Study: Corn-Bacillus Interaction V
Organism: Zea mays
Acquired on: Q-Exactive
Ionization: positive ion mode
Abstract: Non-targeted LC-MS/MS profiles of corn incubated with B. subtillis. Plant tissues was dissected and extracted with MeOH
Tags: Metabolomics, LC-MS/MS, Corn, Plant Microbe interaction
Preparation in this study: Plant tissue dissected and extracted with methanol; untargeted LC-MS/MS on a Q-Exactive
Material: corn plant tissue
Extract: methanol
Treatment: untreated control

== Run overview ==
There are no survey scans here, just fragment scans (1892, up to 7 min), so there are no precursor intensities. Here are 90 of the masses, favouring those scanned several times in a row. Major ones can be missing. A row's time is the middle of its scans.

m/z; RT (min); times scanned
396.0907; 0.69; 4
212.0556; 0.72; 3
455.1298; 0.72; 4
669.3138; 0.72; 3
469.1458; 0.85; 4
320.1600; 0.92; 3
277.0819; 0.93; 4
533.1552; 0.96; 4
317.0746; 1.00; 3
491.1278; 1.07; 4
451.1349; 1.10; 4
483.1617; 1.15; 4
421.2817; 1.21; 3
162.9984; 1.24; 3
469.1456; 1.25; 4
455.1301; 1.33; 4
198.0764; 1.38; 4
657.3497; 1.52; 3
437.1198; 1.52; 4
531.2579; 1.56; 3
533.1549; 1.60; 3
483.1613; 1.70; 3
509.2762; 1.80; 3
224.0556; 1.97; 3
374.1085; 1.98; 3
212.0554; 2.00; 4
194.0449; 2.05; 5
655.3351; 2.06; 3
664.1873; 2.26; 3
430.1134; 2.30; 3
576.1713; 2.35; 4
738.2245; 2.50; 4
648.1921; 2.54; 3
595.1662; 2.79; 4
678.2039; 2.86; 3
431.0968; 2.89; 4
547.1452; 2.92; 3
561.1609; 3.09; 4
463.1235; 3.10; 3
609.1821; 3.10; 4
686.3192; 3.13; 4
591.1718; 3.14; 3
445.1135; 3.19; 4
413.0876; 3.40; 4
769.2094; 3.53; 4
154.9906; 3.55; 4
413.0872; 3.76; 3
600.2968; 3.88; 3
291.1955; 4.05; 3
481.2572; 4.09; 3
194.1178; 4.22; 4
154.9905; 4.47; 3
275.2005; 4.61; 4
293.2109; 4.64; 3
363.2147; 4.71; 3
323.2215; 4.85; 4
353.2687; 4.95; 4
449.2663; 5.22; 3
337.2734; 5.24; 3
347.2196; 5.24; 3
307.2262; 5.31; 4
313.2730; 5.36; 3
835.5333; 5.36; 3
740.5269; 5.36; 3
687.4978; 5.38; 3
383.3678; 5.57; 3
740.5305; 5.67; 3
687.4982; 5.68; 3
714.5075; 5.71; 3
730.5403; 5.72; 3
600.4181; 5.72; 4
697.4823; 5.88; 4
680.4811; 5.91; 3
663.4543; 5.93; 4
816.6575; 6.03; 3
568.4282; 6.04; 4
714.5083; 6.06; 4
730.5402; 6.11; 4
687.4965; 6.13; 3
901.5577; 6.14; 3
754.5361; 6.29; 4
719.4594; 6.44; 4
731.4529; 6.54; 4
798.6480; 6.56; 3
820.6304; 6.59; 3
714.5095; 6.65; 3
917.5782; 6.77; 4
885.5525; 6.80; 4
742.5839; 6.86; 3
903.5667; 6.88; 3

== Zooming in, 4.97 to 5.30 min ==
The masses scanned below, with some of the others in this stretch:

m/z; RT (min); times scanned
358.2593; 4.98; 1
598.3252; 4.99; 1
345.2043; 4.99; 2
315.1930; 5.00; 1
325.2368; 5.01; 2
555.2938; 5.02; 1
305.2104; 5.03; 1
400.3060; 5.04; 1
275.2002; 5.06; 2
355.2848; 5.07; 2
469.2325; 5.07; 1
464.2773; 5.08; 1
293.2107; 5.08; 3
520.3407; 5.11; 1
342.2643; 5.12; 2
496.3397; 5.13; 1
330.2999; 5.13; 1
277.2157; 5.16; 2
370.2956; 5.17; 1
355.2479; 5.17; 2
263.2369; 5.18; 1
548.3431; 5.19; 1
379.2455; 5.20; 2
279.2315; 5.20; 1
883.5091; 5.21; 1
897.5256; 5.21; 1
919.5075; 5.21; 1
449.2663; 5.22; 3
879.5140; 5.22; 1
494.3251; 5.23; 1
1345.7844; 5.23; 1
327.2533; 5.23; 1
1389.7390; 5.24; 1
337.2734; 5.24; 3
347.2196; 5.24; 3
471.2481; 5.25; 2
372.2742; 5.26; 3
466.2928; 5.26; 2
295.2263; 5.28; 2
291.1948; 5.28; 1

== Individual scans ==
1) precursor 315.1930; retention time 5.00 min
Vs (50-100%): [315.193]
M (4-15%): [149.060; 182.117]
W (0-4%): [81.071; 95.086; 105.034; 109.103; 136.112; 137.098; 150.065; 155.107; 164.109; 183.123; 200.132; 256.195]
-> [M+Na]+ of C18H28O3; best candidate, uncertain: 2-nonoxyethyl benzoate, CCCCCCCCCOCCOC(=O)c1ccccc1. Estimated probability 0.66.
Possible structures for C18H28O3 [M+Na]+ (probability):
2-nonoxyethyl benzoate, CCCCCCCCCOCCOC(=O)c1ccccc1 0.66
none of these 0.34
Fragment ions:
81.071 C6H9+
95.086 C7H11+
105.034 C7H5O+
149.060 C9H9O2+
155.107 C9H15O2+
315.193 C18H28NaO3+ (precursor)

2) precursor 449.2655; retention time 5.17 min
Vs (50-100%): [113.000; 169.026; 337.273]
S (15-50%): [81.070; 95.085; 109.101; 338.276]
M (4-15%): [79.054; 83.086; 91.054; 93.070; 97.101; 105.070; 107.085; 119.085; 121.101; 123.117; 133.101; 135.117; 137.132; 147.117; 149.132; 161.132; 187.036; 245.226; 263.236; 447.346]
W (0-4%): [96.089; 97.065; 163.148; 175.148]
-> Likely formula C22H41O7P ([M+H]+, ion C22H42O7P+). Estimated probability 0.98.
Possible structures for C22H41O7P [M+H]+ (probability):
CCCCCC=CCC=CCCCCCCCC(=O)OCC(O)COP(=O)(O)OC 0.44
CCCCCC=CCC=CCCCCCCCC(=O)OC(CO)COP(=O)(O)OC (in silico) 0.05
none of these 0.51
Fragment ions:
79.054 C6H7+
81.070 C6H9+
83.086 C6H11+
91.054 C7H7+
93.070 C7H9+
95.085 C7H11+
97.101 C7H13+
105.070 C8H9+
107.085 C8H11+
109.101 C8H13+
113.000 CH6O4P+
119.085 C9H11+
121.101 C9H13+
123.117 C9H15+
133.101 C10H13+
135.117 C10H15+
137.132 C10H17+
147.117 C11H15+
149.132 C11H17+
161.132 C12H17+
169.026 C4H10O5P+
187.036 C4H12O6P+
245.226 C18H29+
263.236 C18H31O+
337.273 C21H37O3+

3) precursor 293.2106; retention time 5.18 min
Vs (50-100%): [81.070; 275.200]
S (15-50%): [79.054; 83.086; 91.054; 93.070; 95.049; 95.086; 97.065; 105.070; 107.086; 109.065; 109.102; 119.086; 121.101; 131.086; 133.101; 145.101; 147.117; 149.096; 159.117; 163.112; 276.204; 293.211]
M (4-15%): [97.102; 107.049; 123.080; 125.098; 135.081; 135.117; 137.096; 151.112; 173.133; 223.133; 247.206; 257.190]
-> Elutes with scan 1, and together they fit one molecule, C18H28O3, as [M+Na]+ there and [M+H]+ here. That would make the ion C18H29O3+.
Fragment ions:
79.054 C6H7+
81.070 C6H9+
83.086 C6H11+
91.054 C7H7+
93.070 C7H9+
95.049 C6H7O+
95.086 C7H11+
97.065 C6H9O+
105.070 C8H9+
107.049 C7H7O+
107.086 C8H11+
109.065 C7H9O+
119.086 C9H11+
121.101 C9H13+
123.080 C8H11O+
131.086 C10H11+
133.101 C10H13+
135.081 C9H11O+
135.117 C10H15+
137.096 C9H13O+
145.101 C11H13+
147.117 C11H15+
149.096 C10H13O+
151.112 C10H15O+
159.117 C12H15+
163.112 C11H15O+
173.133 C13H17+
223.133 C13H19O3+
247.206 C17H27O+
257.190 C18H25O+
275.200 C18H27O2+
293.211 C18H29O3+ (precursor)

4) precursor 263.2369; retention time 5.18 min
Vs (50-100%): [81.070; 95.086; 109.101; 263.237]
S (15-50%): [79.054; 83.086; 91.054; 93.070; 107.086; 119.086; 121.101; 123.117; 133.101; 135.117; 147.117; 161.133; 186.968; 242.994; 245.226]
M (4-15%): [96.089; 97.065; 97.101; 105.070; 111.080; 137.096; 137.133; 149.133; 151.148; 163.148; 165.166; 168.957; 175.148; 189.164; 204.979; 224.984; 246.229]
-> Composition C18H31O+; not identified further. Estimated probability 1.00.
Fragment ions:
79.054 C6H7+
81.070 C6H9+
83.086 C6H11+
91.054 C7H7+
93.070 C7H9+
95.086 C7H11+
97.065 C6H9O+
97.101 C7H13+
105.070 C8H9+
107.086 C8H11+
109.101 C8H13+
111.080 C7H11O+
119.086 C9H11+
121.101 C9H13+
123.117 C9H15+
133.101 C10H13+
135.117 C10H15+
137.096 C9H13O+
137.133 C10H17+
147.117 C11H15+
149.133 C11H17+
151.148 C11H19+
161.133 C12H17+
163.148 C12H19+
175.148 C13H19+
189.164 C14H21+
245.226 C18H29+
263.237 C18H31O+ (precursor)

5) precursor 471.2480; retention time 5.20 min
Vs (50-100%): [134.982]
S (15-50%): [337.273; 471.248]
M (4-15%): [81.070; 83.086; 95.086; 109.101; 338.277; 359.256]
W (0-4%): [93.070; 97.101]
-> Elutes with scan 2, and the two masses fit one molecule, C22H41O7P, as [M+H]+ there and [M+Na]+ here. So this ion is probably C22H41NaO7P+.
Possible structures for C22H41O7P [M+Na]+ (probability):
CCCCCC=CCC=CCCCCCCCC(=O)OCC(O)COP(=O)(O)OC 0.43
CCCCCC=CCC=CCCCCCCCC(=O)OC(CO)COP(=O)(O)OC (in silico) 0.06
none of these 0.51
Fragment ions:
81.070 C6H9+
83.086 C6H11+
95.086 C7H11+
109.101 C8H13+
134.982 CH5NaO4P+
337.273 C21H37O3+
359.256 C21H36NaO3+
471.248 C22H41NaO7P+ (precursor)

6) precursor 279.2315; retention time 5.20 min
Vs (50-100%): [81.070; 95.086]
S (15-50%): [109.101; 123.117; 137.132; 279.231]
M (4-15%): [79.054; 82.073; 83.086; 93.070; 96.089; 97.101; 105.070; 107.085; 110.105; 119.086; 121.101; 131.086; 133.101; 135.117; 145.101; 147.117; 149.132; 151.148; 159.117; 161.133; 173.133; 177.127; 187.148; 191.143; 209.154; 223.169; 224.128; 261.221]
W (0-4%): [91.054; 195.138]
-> FA 18:3, C18H30O2, [M+H]+ (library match).
Fragment ions:
79.054 C6H7+
81.070 C6H9+
83.086 C6H11+
91.054 C7H7+
93.070 C7H9+
95.086 C7H11+
97.101 C7H13+
105.070 C8H9+
107.085 C8H11+
109.101 C8H13+
119.086 C9H11+
121.101 C9H13+
123.117 C9H15+
131.086 C10H11+
133.101 C10H13+
135.117 C10H15+
137.132 C10H17+
145.101 C11H13+
147.117 C11H15+
149.132 C11H17+
151.148 C11H19+
161.133 C12H17+
177.127 C12H17O+
191.143 C13H19O+
195.138 C12H19O2+
209.154 C13H21O2+
223.169 C14H23O2+
261.221 C18H29O+
279.231 C18H31O2+ (precursor)

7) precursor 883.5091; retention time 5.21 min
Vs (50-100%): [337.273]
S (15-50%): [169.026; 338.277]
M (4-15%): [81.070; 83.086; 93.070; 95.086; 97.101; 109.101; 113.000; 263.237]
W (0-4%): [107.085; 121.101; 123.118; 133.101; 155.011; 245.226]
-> Small ions: 109.101 C8H13+, 95.086 C7H11+, 83.086 C6H11+, 81.070 C6H9+.

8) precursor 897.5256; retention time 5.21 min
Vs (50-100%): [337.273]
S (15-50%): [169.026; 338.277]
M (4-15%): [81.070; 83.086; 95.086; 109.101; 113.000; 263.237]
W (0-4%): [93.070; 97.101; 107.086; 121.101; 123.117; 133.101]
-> Appears at about the same time as scan 2, and together they fit one molecule, C22H41O7P, as [M+H]+ there and [2M+H]+ here. That would make the ion C44H83O14P2+.
Fragment ions:
81.070 C6H9+
83.086 C6H11+
95.086 C7H11+
109.101 C8H13+
113.000 CH6O4P+
169.026 C4H10O5P+
263.237 C18H31O+
337.273 C21H37O3+

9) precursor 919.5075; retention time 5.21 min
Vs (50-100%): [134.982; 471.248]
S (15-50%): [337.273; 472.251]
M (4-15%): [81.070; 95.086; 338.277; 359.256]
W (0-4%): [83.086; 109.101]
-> Comes out with scan 2, and together they fit one molecule, C22H41O7P, as [M+H]+ there and [2M+Na]+ here. That would make the ion C44H82NaO14P2+.
Fragment ions:
81.070 C6H9+
95.086 C7H11+
134.982 CH5NaO4P+
337.273 C21H37O3+
359.256 C21H36NaO3+
471.248 C22H41NaO7P+

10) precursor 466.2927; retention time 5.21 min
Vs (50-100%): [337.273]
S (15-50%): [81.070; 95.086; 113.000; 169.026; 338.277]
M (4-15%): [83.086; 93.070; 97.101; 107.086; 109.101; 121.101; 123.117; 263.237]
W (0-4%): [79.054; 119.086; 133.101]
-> Elutes with scan 2, and together they fit one molecule, C22H41O7P, as [M+H]+ there and [M+NH4]+ here. [M+NH4]+ of C22H41O7P; a weak lead is CCCCCC=CCC=CCCCCCCCC(=O)OCC(O)COP(=O)(O)OC or something close to it. Estimated probability 0.52. Class: Glycerophospholipids.
Fragment ions:
81.070 C6H9+
83.086 C6H11+
93.070 C7H9+
95.086 C7H11+
97.101 C7H13+
107.086 C8H11+
109.101 C8H13+
113.000 CH6O4P+
121.101 C9H13+
123.117 C9H15+
169.026 C4H10O5P+
263.237 C18H31O+
337.273 C21H37O3+

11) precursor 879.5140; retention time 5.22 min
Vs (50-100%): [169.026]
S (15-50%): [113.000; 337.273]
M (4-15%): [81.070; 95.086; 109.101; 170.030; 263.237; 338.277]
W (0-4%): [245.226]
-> Small ions: 95.086 C7H11+, 81.070 C6H9+.

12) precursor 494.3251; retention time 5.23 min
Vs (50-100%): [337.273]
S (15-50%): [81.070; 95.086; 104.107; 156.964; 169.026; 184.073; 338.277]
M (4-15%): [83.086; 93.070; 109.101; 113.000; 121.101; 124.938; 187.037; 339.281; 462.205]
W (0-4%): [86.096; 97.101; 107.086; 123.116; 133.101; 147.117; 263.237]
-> Likely the lipid LPE 19:1 (C24H48NO7P, [M+H]+). Estimated probability 0.72.
Fragment ions:
81.070 C6H9+
83.086 C6H11+
93.070 C7H9+
95.086 C7H11+
104.107 C5H14NO+
109.101 C8H13+
113.000 CH6O4P+
121.101 C9H13+
169.026 C4H10O5P+
184.073 C5H15NO4P+
187.037 C4H12O6P+
337.273 C21H37O3+

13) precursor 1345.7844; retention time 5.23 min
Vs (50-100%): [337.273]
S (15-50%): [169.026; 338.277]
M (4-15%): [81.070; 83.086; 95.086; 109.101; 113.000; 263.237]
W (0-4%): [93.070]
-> Small ions: 109.101 C8H13+, 95.086 C7H11+, 81.070 C6H9+.

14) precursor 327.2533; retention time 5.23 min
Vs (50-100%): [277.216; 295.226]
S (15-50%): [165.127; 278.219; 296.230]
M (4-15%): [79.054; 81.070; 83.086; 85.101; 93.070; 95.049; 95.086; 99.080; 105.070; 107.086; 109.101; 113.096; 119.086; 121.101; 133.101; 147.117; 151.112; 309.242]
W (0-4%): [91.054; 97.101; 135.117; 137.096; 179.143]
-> Likely formula C19H34O4 ([M+H]+, ion C19H35O4+). Estimated probability 0.98.
Possible structures for C19H34O4 [M+H]+ (probability):
methyl 9,12-dioxooctadecanoate, CCCCCCC(=O)CCC(=O)CCCCCCCC(=O)OC 0.22
methyl 8,11-dioxooctadecanoate, CCCCCCCC(=O)CCC(=O)CCCCCCC(=O)OC 0.03
none of these 0.75
Fragment ions:
79.054 C6H7+
81.070 C6H9+
83.086 C6H11+
85.101 C6H13+
93.070 C7H9+
95.049 C6H7O+
95.086 C7H11+
99.080 C6H11O+
105.070 C8H9+
107.086 C8H11+
109.101 C8H13+
113.096 C7H13O+
119.086 C9H11+
121.101 C9H13+
133.101 C10H13+
147.117 C11H15+
151.112 C10H15O+
165.127 C11H17O+
277.216 C18H29O2+
295.226 C18H31O3+
309.242 C19H33O3+

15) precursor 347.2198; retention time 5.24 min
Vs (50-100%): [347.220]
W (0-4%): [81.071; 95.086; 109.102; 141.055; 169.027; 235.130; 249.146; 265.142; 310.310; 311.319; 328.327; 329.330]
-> Ion formula probably C19H32NaO4+. A better scan would help confirm this. Estimated probability 0.79.
Fragment ions:
81.071 C6H9+
95.086 C7H11+
109.102 C8H13+
141.055 C7H9O3+
235.130 C12H20NaO3+
249.146 C13H22NaO3+
265.142 C13H22NaO4+
347.220 C19H32NaO4+ (precursor)

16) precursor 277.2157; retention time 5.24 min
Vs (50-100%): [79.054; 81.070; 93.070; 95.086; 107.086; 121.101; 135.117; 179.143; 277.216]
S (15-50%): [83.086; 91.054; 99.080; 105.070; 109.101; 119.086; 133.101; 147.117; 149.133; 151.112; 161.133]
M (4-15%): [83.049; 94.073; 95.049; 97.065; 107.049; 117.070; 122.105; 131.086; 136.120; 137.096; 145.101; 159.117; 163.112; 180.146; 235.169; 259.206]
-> Composition C18H29O2+; not identified further. Estimated probability 1.00.
Fragment ions:
79.054 C6H7+
81.070 C6H9+
83.049 C5H7O+
83.086 C6H11+
91.054 C7H7+
93.070 C7H9+
95.049 C6H7O+
95.086 C7H11+
97.065 C6H9O+
99.080 C6H11O+
105.070 C8H9+
107.049 C7H7O+
107.086 C8H11+
109.101 C8H13+
117.070 C9H9+
119.086 C9H11+
121.101 C9H13+
131.086 C10H11+
133.101 C10H13+
135.117 C10H15+
137.096 C9H13O+
145.101 C11H13+
147.117 C11H15+
149.133 C11H17+
151.112 C10H15O+
159.117 C12H15+
161.133 C12H17+
163.112 C11H15O+
179.143 C12H19O+
235.169 C15H23O2+
259.206 C18H27O+
277.216 C18H29O2+ (precursor)

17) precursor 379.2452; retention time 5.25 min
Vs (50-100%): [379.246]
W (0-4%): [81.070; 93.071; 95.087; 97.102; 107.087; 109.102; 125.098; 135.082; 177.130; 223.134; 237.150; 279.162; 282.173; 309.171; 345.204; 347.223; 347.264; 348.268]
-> Ion formula probably C20H36NaO5+. A better scan would help confirm this.

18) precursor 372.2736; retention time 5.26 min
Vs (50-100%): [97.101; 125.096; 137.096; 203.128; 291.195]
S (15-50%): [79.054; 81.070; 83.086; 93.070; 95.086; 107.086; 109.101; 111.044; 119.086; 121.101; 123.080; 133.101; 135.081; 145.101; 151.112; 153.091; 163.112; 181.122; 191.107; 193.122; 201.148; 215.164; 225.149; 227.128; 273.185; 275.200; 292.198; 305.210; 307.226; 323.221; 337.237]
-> Likely formula C20H34O5 ([M+NH4]+, ion C20H38NO5+). Estimated probability 0.97.
Fragment ions:
79.054 C6H7+
81.070 C6H9+
83.086 C6H11+
93.070 C7H9+
95.086 C7H11+
97.101 C7H13+
107.086 C8H11+
109.101 C8H13+
111.044 C6H7O2+
119.086 C9H11+
121.101 C9H13+
123.080 C8H11O+
125.096 C8H13O+
133.101 C10H13+
135.081 C9H11O+
137.096 C9H13O+
145.101 C11H13+
151.112 C10H15O+
153.091 C9H13O2+
163.112 C11H15O+
181.122 C11H17O2+
191.107 C12H15O2+
193.122 C12H17O2+
201.148 C11H21O3+
203.128 C10H19O4+
215.164 C12H23O3+
225.149 C13H21O3+
227.128 C12H19O4+
273.185 C18H25O2+
275.200 C18H27O2+
291.195 C18H27O3+
305.210 C19H29O3+
307.226 C19H31O3+
323.221 C19H31O4+
337.237 C20H33O4+

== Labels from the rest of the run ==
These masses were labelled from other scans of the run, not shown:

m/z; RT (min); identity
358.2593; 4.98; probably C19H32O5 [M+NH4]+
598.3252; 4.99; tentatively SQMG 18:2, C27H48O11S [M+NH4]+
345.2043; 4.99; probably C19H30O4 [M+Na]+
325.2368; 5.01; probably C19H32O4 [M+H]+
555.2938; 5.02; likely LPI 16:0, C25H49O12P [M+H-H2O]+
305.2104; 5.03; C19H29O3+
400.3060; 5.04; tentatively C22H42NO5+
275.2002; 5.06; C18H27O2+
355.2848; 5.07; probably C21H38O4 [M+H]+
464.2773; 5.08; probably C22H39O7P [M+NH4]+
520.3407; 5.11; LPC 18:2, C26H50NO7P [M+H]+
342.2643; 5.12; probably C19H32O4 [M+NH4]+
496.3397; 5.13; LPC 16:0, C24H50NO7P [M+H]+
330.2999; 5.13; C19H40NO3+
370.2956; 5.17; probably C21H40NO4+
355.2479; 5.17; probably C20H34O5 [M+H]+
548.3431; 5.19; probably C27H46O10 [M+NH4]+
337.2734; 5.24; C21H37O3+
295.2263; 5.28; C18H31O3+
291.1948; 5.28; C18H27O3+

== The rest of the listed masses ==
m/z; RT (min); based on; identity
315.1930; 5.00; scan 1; tentatively 2-nonoxyethyl benzoate, C18H28O3 [M+Na]+, usually a lab contaminant
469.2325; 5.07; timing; probably [M+Na]+ of the molecule that gives 464.2773 (C22H39O7P)
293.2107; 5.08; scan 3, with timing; probably [M+H]+ of the molecule that gives 315.1930 (tentatively 2-nonoxyethyl benzoate), usually a lab contaminant
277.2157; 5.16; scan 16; C18H29O2+
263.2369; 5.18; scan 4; C18H31O+
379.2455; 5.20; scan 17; tentatively C20H36NaO5+
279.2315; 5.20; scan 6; putatively FA 18:3, C18H30O2 [M+H]+
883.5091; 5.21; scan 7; not assigned
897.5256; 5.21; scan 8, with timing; probably [2M+H]+ of the molecule that gives 466.2928 (tentatively CCCCCC=CCC=CCCCCCCCC(=O)OCC(O)COP(=O)(O)OC or an isomer)
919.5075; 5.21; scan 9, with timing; probably [2M+Na]+ of the molecule that gives 466.2928 (tentatively CCCCCC=CCC=CCCCCCCCC(=O)OCC(O)COP(=O)(O)OC or an isomer)
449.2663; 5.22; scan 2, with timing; probably [M+H]+ of the molecule that gives 466.2928 (tentatively CCCCCC=CCC=CCCCCCCCC(=O)OCC(O)COP(=O)(O)OC or an isomer)
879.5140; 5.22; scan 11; not assigned
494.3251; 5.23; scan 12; likely LPE 19:1, C24H48NO7P [M+H]+
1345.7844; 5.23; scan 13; not assigned
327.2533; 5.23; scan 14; probably C19H34O4 [M+H]+
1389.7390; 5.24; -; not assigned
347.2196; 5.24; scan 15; tentatively C19H32NaO4+
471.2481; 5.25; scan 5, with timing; probably [M+Na]+ of the molecule that gives 466.2928 (tentatively CCCCCC=CCC=CCCCCCCCC(=O)OCC(O)COP(=O)(O)OC or an isomer)
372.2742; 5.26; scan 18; probably C20H34O5 [M+NH4]+
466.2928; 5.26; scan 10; tentatively CCCCCC=CCC=CCCCCCCCC(=O)OCC(O)COP(=O)(O)OC or an isomer, C22H41O7P [M+NH4]+

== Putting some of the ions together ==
- At 5.00 min, 2 masses probably come from one molecule, tentatively 2-nonoxyethyl benzoate (C18H28O3), usually a lab contaminant: 315.1930 [M+Na]+ and 293.2107 [M+H]+.
- At 5.08 min, 2 masses probably come from one molecule, C22H39O7P: 464.2773 [M+NH4]+ and 469.2325 [M+Na]+.
- At 5.26 min, 5 masses probably come from one molecule, tentatively CCCCCC=CCC=CCCCCCCCC(=O)OCC(O)COP(=O)(O)OC or an isomer (C22H41O7P): 466.2928 [M+NH4]+, 449.2663 [M+H]+, 471.2481 [M+Na]+, 897.5256 [2M+H]+ and 919.5075 [2M+Na]+.